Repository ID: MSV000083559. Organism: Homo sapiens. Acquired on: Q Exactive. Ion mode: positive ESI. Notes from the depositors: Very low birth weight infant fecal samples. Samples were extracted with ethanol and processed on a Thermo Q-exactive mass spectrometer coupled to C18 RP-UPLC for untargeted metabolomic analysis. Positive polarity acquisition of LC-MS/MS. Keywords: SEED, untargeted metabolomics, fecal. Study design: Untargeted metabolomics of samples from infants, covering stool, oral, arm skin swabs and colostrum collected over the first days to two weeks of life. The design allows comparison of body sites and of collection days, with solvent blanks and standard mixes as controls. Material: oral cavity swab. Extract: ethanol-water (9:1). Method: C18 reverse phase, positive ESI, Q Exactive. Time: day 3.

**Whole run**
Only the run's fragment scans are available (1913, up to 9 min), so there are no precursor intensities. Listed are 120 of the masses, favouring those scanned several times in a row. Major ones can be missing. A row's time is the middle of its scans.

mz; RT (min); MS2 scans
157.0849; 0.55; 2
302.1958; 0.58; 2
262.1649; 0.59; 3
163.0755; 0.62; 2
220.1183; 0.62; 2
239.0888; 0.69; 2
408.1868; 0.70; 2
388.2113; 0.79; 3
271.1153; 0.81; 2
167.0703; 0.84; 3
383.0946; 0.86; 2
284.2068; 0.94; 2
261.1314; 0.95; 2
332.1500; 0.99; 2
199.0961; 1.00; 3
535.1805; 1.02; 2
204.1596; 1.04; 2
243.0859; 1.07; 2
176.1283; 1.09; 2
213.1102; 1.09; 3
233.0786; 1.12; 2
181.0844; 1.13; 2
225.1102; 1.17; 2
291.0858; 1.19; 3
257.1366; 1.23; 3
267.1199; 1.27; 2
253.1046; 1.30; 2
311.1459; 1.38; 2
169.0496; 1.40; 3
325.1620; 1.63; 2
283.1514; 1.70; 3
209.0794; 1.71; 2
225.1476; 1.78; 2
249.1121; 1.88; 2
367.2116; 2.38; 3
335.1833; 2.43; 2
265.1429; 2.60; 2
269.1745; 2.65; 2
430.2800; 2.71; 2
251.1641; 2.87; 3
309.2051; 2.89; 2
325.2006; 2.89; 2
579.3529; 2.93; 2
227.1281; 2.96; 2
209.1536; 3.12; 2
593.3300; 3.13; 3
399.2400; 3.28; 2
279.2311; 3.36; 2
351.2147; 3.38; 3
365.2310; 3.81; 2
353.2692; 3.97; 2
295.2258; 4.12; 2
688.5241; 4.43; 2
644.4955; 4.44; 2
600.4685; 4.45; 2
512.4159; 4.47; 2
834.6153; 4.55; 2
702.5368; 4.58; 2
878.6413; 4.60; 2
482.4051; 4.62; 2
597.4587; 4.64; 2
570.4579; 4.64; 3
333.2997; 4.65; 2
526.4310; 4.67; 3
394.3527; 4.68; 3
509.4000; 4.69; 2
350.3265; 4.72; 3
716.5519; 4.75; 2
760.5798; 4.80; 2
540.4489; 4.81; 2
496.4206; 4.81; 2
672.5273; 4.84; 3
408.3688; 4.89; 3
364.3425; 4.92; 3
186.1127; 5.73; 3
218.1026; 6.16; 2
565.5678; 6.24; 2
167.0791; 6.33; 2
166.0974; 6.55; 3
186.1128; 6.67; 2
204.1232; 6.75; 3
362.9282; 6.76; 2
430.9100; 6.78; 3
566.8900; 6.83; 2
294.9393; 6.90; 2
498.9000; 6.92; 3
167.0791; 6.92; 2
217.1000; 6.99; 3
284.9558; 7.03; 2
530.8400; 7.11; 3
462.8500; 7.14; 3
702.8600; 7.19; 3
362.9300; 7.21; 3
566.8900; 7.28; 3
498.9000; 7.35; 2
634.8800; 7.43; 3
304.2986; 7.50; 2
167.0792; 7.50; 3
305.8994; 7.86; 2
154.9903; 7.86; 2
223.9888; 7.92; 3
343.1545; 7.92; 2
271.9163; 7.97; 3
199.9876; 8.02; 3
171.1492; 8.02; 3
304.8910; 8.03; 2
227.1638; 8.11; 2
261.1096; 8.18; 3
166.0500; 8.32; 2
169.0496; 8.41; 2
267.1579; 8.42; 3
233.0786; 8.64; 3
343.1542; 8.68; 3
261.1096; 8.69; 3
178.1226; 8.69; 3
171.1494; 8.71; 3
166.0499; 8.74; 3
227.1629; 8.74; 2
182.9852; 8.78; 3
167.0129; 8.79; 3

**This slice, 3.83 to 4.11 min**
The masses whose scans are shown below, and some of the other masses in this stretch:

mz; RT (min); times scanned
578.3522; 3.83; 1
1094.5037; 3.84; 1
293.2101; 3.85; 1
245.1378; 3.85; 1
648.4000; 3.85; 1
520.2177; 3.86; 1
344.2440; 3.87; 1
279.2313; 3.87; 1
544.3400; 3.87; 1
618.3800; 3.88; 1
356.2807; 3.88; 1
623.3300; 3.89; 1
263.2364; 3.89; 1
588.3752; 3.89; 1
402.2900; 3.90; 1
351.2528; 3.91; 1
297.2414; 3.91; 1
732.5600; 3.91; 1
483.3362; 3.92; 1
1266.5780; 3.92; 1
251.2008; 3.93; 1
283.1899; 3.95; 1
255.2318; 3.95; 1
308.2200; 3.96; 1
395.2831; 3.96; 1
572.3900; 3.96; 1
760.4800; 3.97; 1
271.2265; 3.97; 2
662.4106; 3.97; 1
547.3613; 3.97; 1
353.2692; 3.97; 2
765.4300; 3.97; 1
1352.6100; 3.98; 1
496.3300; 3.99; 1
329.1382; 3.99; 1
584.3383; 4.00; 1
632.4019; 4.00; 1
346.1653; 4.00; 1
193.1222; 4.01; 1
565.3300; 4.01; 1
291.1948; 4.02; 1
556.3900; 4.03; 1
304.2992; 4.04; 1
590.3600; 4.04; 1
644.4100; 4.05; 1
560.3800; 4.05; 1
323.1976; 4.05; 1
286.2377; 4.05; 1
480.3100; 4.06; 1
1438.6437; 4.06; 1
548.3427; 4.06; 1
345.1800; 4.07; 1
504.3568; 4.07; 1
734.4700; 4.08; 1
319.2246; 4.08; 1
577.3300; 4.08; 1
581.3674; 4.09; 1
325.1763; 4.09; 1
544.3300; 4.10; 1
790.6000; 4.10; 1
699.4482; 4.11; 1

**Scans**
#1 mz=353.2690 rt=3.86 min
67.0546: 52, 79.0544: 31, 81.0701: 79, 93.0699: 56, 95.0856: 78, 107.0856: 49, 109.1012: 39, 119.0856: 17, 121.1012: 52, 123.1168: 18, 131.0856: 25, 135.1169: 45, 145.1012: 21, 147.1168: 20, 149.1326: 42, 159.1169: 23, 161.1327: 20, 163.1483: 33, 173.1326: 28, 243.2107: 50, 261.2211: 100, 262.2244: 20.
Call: A weak lead: MG 18:3, C21H36O4, [M+H]+. Estimated probability 0.57.
Peak formulas, by exact mass:
m/z 67.0546 C5H7+
m/z 79.0544 C6H7+
m/z 81.0701 C6H9+
m/z 93.0699 C7H9+
m/z 95.0856 C7H11+
m/z 107.0856 C8H11+
m/z 109.1012 C8H13+
m/z 119.0856 C9H11+
m/z 123.1168 C9H15+
m/z 131.0856 C10H11+
m/z 135.1169 C10H15+
m/z 145.1012 C11H13+
m/z 147.1168 C11H15+
m/z 149.1326 C11H17+
m/z 159.1169 C12H15+
m/z 161.1327 C12H17+
m/z 163.1483 C12H19+
m/z 173.1326 C13H17+
m/z 243.2107 C18H27+
m/z 261.2211 C18H29O+ loss of C3H8O3

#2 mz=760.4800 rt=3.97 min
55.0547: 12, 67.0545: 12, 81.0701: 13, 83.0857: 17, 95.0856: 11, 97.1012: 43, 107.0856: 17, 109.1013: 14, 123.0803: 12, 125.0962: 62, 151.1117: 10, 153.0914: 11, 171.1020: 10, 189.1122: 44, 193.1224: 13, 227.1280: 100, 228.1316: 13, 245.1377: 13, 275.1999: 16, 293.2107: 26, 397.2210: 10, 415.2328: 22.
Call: Likely formula C39H66O13 ([M+NH4]+, ion C39H70NO13+). Estimated probability 0.86.
Peak formulas, by exact mass:
m/z 55.0547 C4H7+
m/z 67.0545 C5H7+
m/z 81.0701 C6H9+
m/z 83.0857 C6H11+
m/z 95.0856 C7H11+
m/z 97.1012 C7H13+
m/z 107.0856 C8H11+
m/z 109.1013 C8H13+
m/z 151.1117 C10H15O+
m/z 153.0914 C9H13O2+
m/z 171.1020 C9H15O3+
m/z 189.1122 C9H17O4+
m/z 193.1224 C12H17O2+
m/z 227.1280 C12H19O4+
m/z 245.1377 C12H21O5+
m/z 275.1999 C18H27O2+
m/z 293.2107 C18H29O3+
m/z 397.2210 C21H33O7+
m/z 415.2328 C21H35O8+

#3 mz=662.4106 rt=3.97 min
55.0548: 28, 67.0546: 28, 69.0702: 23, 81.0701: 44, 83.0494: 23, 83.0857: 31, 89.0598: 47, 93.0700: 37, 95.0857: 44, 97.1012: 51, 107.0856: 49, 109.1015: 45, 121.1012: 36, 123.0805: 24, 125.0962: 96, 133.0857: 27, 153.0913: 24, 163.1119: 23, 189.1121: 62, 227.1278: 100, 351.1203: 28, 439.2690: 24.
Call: Ion formula probably C33H60NO12+. Estimated probability 0.76.
Peak formulas, by exact mass:
m/z 55.0548 C4H7+
m/z 67.0546 C5H7+
m/z 69.0702 C5H9+
m/z 81.0701 C6H9+
m/z 83.0494 C5H7O+
m/z 83.0857 C6H11+
m/z 89.0598 C4H9O2+
m/z 93.0700 C7H9+
m/z 95.0857 C7H11+
m/z 97.1012 C7H13+
m/z 107.0856 C8H11+
m/z 109.1015 C8H13+
m/z 133.0857 C6H13O3+
m/z 153.0913 C9H13O2+
m/z 163.1119 C11H15O+
m/z 189.1121 C9H17O4+
m/z 227.1278 C12H19O4+
m/z 439.2690 C24H39O7+

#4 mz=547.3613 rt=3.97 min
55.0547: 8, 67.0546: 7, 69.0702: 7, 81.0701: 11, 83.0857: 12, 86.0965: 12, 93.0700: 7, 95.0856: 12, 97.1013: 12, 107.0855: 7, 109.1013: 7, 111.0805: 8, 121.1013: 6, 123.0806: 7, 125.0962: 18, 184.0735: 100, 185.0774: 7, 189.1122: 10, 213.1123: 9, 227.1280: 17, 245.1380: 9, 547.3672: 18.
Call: Small ions: 109.1013 C8H13+, 107.0855 C8H11+, 97.1013 C7H13+, 95.0856 C7H11+, 93.0700 C7H9+, 86.0965 C5H12N+, 83.0857 C6H11+, 81.0701 C6H9+, 69.0702 C5H9+, 67.0546 C5H7+, 55.0547 C4H7+.

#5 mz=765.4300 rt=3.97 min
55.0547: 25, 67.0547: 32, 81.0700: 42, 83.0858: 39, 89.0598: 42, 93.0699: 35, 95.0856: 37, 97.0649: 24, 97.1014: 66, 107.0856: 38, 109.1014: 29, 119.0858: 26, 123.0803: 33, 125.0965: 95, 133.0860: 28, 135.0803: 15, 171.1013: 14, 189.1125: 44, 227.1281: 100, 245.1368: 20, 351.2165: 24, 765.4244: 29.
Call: Appears at about the same time as scan 2, and together they fit one molecule, C39H66O13, as [M+NH4]+ there and [M+Na]+ here. Going by this scan only: Small ions: 119.0858 C9H11+, 109.1014 C8H13+, 107.0856 C8H11+, 97.1014 C7H13+, 95.0856 C7H11+, 93.0699 C7H9+, 89.0598 C4H9O2+, 83.0858 C6H11+, 81.0700 C6H9+, 67.0547 C5H7+, 55.0547 C4H7+.

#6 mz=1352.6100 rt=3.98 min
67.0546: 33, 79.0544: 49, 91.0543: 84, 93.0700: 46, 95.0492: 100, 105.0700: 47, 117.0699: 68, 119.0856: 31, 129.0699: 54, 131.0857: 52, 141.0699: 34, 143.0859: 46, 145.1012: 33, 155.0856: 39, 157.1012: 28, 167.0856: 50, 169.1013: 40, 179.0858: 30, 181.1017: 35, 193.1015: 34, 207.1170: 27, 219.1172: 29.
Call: Small ions: 169.1013 C13H13+, 157.1012 C12H13+, 155.0856 C12H11+, 145.1012 C11H13+, 143.0859 C11H11+, 141.0699 C11H9+, 131.0857 C10H11+, 129.0699 C10H9+, 119.0856 C9H11+, 117.0699 C9H9+, 105.0700 C8H9+, 93.0700 C7H9+, 91.0543 C7H7+, 79.0544 C6H7+, 67.0546 C5H7+.

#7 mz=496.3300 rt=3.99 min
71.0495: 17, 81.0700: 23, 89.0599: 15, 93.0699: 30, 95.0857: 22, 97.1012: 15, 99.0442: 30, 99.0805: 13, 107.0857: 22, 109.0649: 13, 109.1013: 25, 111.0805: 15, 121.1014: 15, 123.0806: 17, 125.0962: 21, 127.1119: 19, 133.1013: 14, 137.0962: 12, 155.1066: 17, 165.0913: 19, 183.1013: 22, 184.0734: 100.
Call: Small ions: 133.1013 C10H13+, 109.1013 C8H13+, 107.0857 C8H11+, 97.1012 C7H13+, 95.0857 C7H11+, 93.0699 C7H9+, 89.0599 C4H9O2+, 81.0700 C6H9+, 71.0495 C4H7O+. Ranked ion formulas (unconfirmed): C24H50NO7S+ 0.15.

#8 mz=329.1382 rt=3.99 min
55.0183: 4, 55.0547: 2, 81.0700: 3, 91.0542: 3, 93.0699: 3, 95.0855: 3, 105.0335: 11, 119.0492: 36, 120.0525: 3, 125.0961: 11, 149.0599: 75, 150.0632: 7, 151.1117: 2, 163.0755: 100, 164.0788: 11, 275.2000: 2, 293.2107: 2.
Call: Tentatively 2-(2-benzoyloxyethoxy)ethyl 4-methylbenzoate, Cc1ccc(C(=O)OCCOCCOC(=O)c2ccccc2)cc1 (C19H20O5, [M+H]+). Estimated probability 0.61. Class: Benzene and substituted derivatives.
Peak formulas, by exact mass:
m/z 55.0183 C3H3O+
m/z 105.0335 C7H5O+
m/z 119.0492 C8H7O+
m/z 149.0599 C9H9O2+
m/z 163.0755 C10H11O2+
Possible structures for C19H20O5 [M+H]+ (probability):
2-(2-benzoyloxyethoxy)ethyl 4-methylbenzoate, Cc1ccc(C(=O)OCCOCCOC(=O)c2ccccc2)cc1 0.61
something else 0.39

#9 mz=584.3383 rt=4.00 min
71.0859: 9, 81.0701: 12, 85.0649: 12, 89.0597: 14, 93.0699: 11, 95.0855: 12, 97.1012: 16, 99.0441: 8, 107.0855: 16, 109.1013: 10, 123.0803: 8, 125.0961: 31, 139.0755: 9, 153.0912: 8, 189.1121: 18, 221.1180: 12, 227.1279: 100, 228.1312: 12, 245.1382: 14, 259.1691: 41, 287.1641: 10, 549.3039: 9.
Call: Small ions: 109.1013 C8H13+, 107.0855 C8H11+, 97.1012 C7H13+, 95.0855 C7H11+, 93.0699 C7H9+, 89.0597 C4H9O2+, 81.0701 C6H9+, 71.0859 C5H11+. Ranked ion formulas (unconfirmed): C37H46NO5+ 0.13.

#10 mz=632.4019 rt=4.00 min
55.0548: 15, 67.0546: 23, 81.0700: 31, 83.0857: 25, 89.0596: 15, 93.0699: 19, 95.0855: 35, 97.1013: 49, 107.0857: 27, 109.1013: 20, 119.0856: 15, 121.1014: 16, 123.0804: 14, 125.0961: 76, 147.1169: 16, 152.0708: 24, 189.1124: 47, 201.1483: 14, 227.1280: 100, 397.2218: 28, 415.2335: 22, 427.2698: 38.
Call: Ion formula probably C32H58NO11+. Estimated probability 0.77.
Peak formulas, by exact mass:
m/z 55.0548 C4H7+
m/z 67.0546 C5H7+
m/z 81.0700 C6H9+
m/z 83.0857 C6H11+
m/z 89.0596 C4H9O2+
m/z 93.0699 C7H9+
m/z 95.0855 C7H11+
m/z 97.1013 C7H13+
m/z 107.0857 C8H11+
m/z 109.1013 C8H13+
m/z 119.0856 C9H11+
m/z 147.1169 C11H15+
m/z 152.0708 C8H10NO2+
m/z 189.1124 C9H17O4+
m/z 201.1483 C11H21O3+
m/z 227.1280 C12H19O4+
m/z 397.2218 C21H33O7+
m/z 415.2335 C21H35O8+
m/z 427.2698 C23H39O7+

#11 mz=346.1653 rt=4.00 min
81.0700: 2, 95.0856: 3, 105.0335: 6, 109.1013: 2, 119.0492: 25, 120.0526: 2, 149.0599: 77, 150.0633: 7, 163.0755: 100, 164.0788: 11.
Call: Appears at about the same time as scan 8, and the two masses fit one molecule, C19H20O5, as [M+H]+ there and [M+NH4]+ here. Tentatively 2-(2-benzoyloxyethoxy)ethyl 4-methylbenzoate, Cc1ccc(C(=O)OCCOCCOC(=O)c2ccccc2)cc1 or a related isomer (C19H20O5, [M+NH4]+). Estimated probability 0.51. Class: Benzene and substituted derivatives.
Peak formulas, by exact mass:
m/z 105.0335 C7H5O+
m/z 119.0492 C8H7O+
m/z 149.0599 C9H9O2+
m/z 163.0755 C10H11O2+
Possible structures for C19H20O5 [M+NH4]+ (probability):
2-(2-benzoyloxyethoxy)ethyl 4-methylbenzoate, Cc1ccc(C(=O)OCCOCCOC(=O)c2ccccc2)cc1 0.39
Cc1cccc(C(=O)OCCOCCOC(=O)c2ccccc2)c1 (in silico) 0.04
something else 0.57

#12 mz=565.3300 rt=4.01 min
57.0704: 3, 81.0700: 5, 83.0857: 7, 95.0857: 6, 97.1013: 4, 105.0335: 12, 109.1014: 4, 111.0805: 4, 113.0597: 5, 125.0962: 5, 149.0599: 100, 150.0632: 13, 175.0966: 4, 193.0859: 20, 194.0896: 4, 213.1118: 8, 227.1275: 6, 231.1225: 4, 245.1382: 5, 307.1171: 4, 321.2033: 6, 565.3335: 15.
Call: Small ions: 95.0857 C7H11+, 83.0857 C6H11+.

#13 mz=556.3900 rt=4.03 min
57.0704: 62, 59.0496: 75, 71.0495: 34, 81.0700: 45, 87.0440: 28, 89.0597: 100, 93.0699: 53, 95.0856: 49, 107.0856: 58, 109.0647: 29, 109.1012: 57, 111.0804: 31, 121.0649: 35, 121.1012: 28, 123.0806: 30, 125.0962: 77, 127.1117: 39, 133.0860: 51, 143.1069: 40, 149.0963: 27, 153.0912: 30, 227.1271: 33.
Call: Small ions: 109.1012 C8H13+, 107.0856 C8H11+, 95.0856 C7H11+, 93.0699 C7H9+, 89.0597 C4H9O2+, 87.0440 C4H7O2+, 81.0700 C6H9+, 71.0495 C4H7O+, 59.0496 C3H7O+, 57.0704 C4H9+.

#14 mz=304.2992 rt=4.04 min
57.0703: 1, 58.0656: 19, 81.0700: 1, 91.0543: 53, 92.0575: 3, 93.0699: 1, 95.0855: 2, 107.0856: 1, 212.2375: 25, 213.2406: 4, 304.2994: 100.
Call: Tentatively Benzododecinium, CCCCCCCCCCCC[N+](C)(C)Cc1ccccc1 or a related isomer (C21H38N, [M]+). Estimated probability 0.53. Class: Benzene and substituted derivatives.
Peak formulas, by exact mass:
m/z 58.0656 C3H8N+
m/z 91.0543 C7H7+
m/z 212.2375 C14H30N+ loss of C7H8
m/z 304.2994 precursor

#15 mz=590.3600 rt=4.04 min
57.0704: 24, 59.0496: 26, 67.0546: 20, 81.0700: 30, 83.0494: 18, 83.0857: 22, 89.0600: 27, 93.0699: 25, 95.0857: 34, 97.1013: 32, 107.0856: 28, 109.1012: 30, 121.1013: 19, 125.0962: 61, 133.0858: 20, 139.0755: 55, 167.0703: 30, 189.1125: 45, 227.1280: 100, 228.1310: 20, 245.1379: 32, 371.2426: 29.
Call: Small ions: 109.1012 C8H13+, 107.0856 C8H11+, 97.1013 C7H13+, 95.0857 C7H11+, 93.0699 C7H9+, 89.0600 C4H9O2+, 83.0857 C6H11+, 81.0700 C6H9+, 67.0546 C5H7+, 59.0496 C3H7O+, 57.0704 C4H9+.

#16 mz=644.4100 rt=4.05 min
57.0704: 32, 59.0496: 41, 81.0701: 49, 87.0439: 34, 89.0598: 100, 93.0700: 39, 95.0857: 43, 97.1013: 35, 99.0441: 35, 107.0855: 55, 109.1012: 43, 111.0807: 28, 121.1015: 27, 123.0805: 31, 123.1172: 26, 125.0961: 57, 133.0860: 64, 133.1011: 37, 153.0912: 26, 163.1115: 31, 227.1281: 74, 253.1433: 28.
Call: Small ions: 133.1011 C10H13+, 123.1172 C9H15+, 109.1012 C8H13+, 107.0855 C8H11+, 97.1013 C7H13+, 95.0857 C7H11+, 93.0700 C7H9+, 89.0598 C4H9O2+, 87.0439 C4H7O2+, 81.0701 C6H9+, 59.0496 C3H7O+, 57.0704 C4H9+.

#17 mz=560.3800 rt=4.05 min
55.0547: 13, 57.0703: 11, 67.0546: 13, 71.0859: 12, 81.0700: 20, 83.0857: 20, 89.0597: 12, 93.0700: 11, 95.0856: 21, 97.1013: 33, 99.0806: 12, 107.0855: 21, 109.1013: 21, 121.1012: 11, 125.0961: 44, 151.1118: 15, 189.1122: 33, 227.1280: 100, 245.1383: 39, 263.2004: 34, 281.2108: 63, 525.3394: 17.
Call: Ion formula probably C29H54NO9+. This scan alone may not settle the call. Estimated probability 0.72.
Peak formulas, by exact mass:
m/z 55.0547 C4H7+
m/z 57.0703 C4H9+
m/z 67.0546 C5H7+
m/z 71.0859 C5H11+
m/z 81.0700 C6H9+
m/z 83.0857 C6H11+
m/z 89.0597 C4H9O2+
m/z 93.0700 C7H9+
m/z 95.0856 C7H11+
m/z 97.1013 C7H13+
m/z 99.0806 C6H11O+
m/z 107.0855 C8H11+
m/z 109.1013 C8H13+
m/z 151.1118 C10H15O+
m/z 189.1122 C9H17O4+
m/z 227.1280 C12H19O4+
m/z 245.1383 C12H21O5+
m/z 263.2004 C17H27O2+
m/z 281.2108 C17H29O3+
m/z 525.3394 C29H49O8+ loss of H2O + NH3

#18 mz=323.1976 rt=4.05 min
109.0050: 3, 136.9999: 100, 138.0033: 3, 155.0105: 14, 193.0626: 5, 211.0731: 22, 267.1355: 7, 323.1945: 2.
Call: Likely butyl 3-dibutoxyphosphorylpropanoate, CCCCOC(=O)CCP(=O)(OCCCC)OCCCC (C15H31O5P, [M+H]+). Estimated probability 0.73. Class: Organic phosphonic acids and derivatives.
Peak formulas, by exact mass:
m/z 136.9999 C3H6O4P+
m/z 155.0105 C3H8O5P+
m/z 193.0626 C7H14O4P+
m/z 211.0731 C7H16O5P+
m/z 267.1355 C11H24O5P+ loss of C4H8
Possible structures for C15H31O5P [M+H]+ (probability):
butyl 3-dibutoxyphosphorylpropanoate, CCCCOC(=O)CCP(=O)(OCCCC)OCCCC 0.73
something else 0.27

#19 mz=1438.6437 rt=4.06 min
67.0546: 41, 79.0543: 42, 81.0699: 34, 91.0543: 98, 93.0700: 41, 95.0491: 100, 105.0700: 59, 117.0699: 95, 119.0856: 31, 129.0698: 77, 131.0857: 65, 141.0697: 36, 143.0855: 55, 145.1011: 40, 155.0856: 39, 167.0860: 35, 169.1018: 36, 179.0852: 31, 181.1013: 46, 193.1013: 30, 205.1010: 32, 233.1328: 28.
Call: Small ions: 169.1018 C13H13+, 155.0856 C12H11+, 145.1011 C11H13+, 143.0855 C11H11+, 141.0697 C11H9+, 131.0857 C10H11+, 129.0698 C10H9+, 119.0856 C9H11+, 117.0699 C9H9+, 105.0700 C8H9+, 93.0700 C7H9+, 91.0543 C7H7+, 81.0699 C6H9+, 79.0543 C6H7+, 67.0546 C5H7+.

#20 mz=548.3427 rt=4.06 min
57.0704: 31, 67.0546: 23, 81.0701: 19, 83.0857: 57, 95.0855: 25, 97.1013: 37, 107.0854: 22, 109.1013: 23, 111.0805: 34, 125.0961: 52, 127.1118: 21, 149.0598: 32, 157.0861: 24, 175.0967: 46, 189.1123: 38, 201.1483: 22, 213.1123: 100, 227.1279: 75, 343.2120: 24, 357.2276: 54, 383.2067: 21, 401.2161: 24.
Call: Tentatively CCCCCCCC(=O)OCC(COC(=O)CCC(=O)OC(C)CC(=O)O)OC(=O)CCCCCCC or a related isomer (C27H46O10, [M+NH4]+). Estimated probability 0.52.
Peak formulas, by exact mass:
m/z 57.0704 C4H9+
m/z 67.0546 C5H7+
m/z 81.0701 C6H9+
m/z 83.0857 C6H11+
m/z 95.0855 C7H11+
m/z 97.1013 C7H13+
m/z 107.0854 C8H11+
m/z 109.1013 C8H13+
m/z 111.0805 C7H11O+
m/z 127.1118 C8H15O+
m/z 149.0598 C9H9O2+
m/z 157.0861 C8H13O3+
m/z 175.0967 C8H15O4+
m/z 189.1123 C9H17O4+
m/z 201.1483 C11H21O3+
m/z 213.1123 C11H17O4+
m/z 227.1279 C12H19O4+
m/z 343.2120 C18H31O6+
m/z 357.2276 C19H33O6+
m/z 401.2161 C20H33O8+

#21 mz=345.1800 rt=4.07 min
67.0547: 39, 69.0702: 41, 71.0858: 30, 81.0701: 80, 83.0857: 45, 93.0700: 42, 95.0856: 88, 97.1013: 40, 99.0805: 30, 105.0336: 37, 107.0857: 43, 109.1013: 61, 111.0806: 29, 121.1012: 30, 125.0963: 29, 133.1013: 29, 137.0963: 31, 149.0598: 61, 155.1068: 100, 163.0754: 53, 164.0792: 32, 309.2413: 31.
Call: Elutes with scan 18, and together they fit one molecule, C15H31O5P, as [M+H]+ there and [M+Na]+ here. Going by this scan only: Small ions: 133.1013 C10H13+, 109.1013 C8H13+, 107.0857 C8H11+, 97.1013 C7H13+, 95.0856 C7H11+, 93.0700 C7H9+, 83.0857 C6H11+, 81.0701 C6H9+, 71.0858 C5H11+, 69.0702 C5H9+, 67.0547 C5H7+. Ranked ion formulas (unconfirmed): C19H25N2O4+ 0.19.

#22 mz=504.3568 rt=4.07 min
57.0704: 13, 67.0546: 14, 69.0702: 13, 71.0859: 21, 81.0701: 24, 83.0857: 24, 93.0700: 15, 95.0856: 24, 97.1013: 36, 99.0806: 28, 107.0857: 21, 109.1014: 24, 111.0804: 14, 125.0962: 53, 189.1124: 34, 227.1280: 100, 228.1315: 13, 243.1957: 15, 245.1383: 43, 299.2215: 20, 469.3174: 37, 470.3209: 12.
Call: Ion formula probably C26H50NO8+.
Peak formulas, by exact mass:
m/z 57.0704 C4H9+
m/z 67.0546 C5H7+
m/z 69.0702 C5H9+
m/z 71.0859 C5H11+
m/z 81.0701 C6H9+
m/z 83.0857 C6H11+
m/z 93.0700 C7H9+
m/z 95.0856 C7H11+
m/z 97.1013 C7H13+
m/z 99.0806 C6H11O+
m/z 107.0857 C8H11+
m/z 109.1014 C8H13+
m/z 111.0804 C7H11O+
m/z 189.1124 C9H17O4+
m/z 227.1280 C12H19O4+
m/z 243.1957 C14H27O3+
m/z 245.1383 C12H21O5+
m/z 299.2215 C17H31O4+
m/z 469.3174 C26H45O7+ loss of H2O + NH3

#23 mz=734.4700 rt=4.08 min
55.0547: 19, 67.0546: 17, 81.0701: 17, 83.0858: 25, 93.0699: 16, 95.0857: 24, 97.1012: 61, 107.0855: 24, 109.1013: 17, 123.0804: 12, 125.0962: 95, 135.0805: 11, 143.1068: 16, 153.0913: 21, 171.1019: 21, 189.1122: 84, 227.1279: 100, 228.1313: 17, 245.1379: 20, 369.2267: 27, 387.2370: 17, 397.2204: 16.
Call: Small ions: 109.1013 C8H13+, 107.0855 C8H11+, 97.1012 C7H13+, 95.0857 C7H11+, 93.0699 C7H9+, 83.0858 C6H11+, 81.0701 C6H9+, 67.0546 C5H7+, 55.0547 C4H7+. Ranked ion formulas (unconfirmed): C37H68NO13+ 0.16.

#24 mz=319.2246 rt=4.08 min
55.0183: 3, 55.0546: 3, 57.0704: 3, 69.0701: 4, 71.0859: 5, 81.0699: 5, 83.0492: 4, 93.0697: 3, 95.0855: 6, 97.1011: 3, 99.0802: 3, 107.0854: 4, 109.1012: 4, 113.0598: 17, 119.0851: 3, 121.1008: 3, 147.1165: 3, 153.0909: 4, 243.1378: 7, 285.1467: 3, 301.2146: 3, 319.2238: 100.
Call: Neutral losses: H2O to 301.2146. Ranked ion formulas (unconfirmed): C20H31O3+ 0.79. If C20H31O3+: assigned ions: 301.2146 C20H29O2+, 153.0909 C9H13O2+, 147.1165 C11H15+, 119.0851 C9H11+, 113.0598 C6H9O2+, 109.1012 C8H13+, 107.0854 C8H11+, 99.0802 C6H11O+, 97.1011 C7H13+, 95.0855 C7H11+, 93.0697 C7H9+, 83.0492 C5H7O+, 81.0699 C6H9+, 71.0859 C5H11+, 69.0701 C5H9+, 57.0704 C4H9+, 55.0546 C4H7+, 55.0183 C3H3O+. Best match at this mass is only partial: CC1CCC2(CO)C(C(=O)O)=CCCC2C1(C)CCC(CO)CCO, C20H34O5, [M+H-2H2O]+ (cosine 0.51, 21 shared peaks).

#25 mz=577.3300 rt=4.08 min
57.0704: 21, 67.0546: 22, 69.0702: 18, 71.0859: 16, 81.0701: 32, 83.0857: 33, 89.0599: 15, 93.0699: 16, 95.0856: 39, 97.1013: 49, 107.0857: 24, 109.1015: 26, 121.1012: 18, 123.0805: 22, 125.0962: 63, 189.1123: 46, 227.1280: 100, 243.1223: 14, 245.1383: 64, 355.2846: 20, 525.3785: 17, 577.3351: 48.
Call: Small ions: 109.1015 C8H13+, 107.0857 C8H11+, 97.1013 C7H13+, 95.0856 C7H11+, 93.0699 C7H9+, 89.0599 C4H9O2+, 83.0857 C6H11+, 81.0701 C6H9+, 71.0859 C5H11+, 69.0702 C5H9+, 67.0546 C5H7+, 57.0704 C4H9+. Ranked ion formulas (unconfirmed): C32H50O7P+ 0.17.

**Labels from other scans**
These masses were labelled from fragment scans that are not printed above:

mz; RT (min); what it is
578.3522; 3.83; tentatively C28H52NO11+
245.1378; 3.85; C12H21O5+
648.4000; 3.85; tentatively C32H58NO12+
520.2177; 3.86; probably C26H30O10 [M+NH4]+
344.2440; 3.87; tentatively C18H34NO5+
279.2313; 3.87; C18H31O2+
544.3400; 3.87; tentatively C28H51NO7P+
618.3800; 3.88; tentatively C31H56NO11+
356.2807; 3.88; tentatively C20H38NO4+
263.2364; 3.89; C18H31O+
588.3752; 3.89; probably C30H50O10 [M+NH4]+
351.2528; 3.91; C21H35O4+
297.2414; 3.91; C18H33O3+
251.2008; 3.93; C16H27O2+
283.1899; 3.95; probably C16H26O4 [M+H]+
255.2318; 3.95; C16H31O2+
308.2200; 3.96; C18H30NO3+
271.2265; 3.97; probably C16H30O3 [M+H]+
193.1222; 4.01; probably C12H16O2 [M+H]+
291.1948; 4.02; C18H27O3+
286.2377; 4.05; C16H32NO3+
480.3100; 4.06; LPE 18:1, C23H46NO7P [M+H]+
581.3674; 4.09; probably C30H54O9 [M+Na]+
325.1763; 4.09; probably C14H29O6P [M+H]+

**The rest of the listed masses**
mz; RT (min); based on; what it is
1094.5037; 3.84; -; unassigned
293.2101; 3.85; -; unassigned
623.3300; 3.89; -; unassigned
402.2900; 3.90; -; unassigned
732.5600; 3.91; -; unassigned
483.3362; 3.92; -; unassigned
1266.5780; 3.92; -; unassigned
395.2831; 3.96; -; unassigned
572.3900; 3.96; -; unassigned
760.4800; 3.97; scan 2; probably C39H66O13 [M+NH4]+
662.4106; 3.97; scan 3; tentatively C33H60NO12+
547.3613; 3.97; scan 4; unassigned
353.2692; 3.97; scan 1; tentatively MG 18:3, C21H36O4 [M+H]+
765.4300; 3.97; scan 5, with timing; probably [M+Na]+ of the molecule that gives 760.4800 (C39H66O13)
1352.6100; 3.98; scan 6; unassigned
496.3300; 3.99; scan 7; unassigned
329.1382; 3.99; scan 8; tentatively 2-(2-benzoyloxyethoxy)ethyl 4-methylbenzoate, C19H20O5 [M+H]+, usually a lab contaminant
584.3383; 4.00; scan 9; unassigned
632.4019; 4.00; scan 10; tentatively C32H58NO11+
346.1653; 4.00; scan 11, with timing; probably [M+NH4]+ of the molecule that gives 329.1382 (tentatively 2-(2-benzoyloxyethoxy)ethyl 4-methylbenzoate), usually a lab contaminant
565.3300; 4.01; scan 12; unassigned
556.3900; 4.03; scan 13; unassigned
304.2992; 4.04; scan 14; tentatively Benzododecinium or an isomer, C21H38N [M]+, usually a lab contaminant
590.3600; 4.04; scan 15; unassigned
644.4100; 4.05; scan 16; unassigned
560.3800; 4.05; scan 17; tentatively C29H54NO9+
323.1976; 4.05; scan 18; likely butyl 3-dibutoxyphosphorylpropanoate, C15H31O5P [M+H]+, usually a lab contaminant
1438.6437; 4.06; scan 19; unassigned
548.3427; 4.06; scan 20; tentatively CCCCCCCC(=O)OCC(COC(=O)CCC(=O)OC(C)CC(=O)O)OC(=O)CCCCCCC or an isomer, C27H46O10 [M+NH4]+
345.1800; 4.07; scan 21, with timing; probably [M+Na]+ of the molecule that gives 323.1976 (likely butyl 3-dibutoxyphosphorylpropanoate), usually a lab contaminant
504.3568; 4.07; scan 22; tentatively C26H50NO8+
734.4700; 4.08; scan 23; unassigned
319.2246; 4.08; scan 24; unassigned
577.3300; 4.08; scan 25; unassigned
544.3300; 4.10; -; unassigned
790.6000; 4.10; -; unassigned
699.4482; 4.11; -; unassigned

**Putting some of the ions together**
- At 3.97 min, 2 masses probably come from one molecule, C39H66O13: 760.4800 [M+NH4]+ and 765.4300 [M+Na]+.
- At 3.99 min, 2 masses probably come from one molecule, tentatively 2-(2-benzoyloxyethoxy)ethyl 4-methylbenzoate (C19H20O5), usually a lab contaminant: 329.1382 [M+H]+ and 346.1653 [M+NH4]+.
- At 4.05 min, 2 masses probably come from one molecule, likely butyl 3-dibutoxyphosphorylpropanoate (C15H31O5P), usually a lab contaminant: 323.1976 [M+H]+ and 345.1800 [M+Na]+.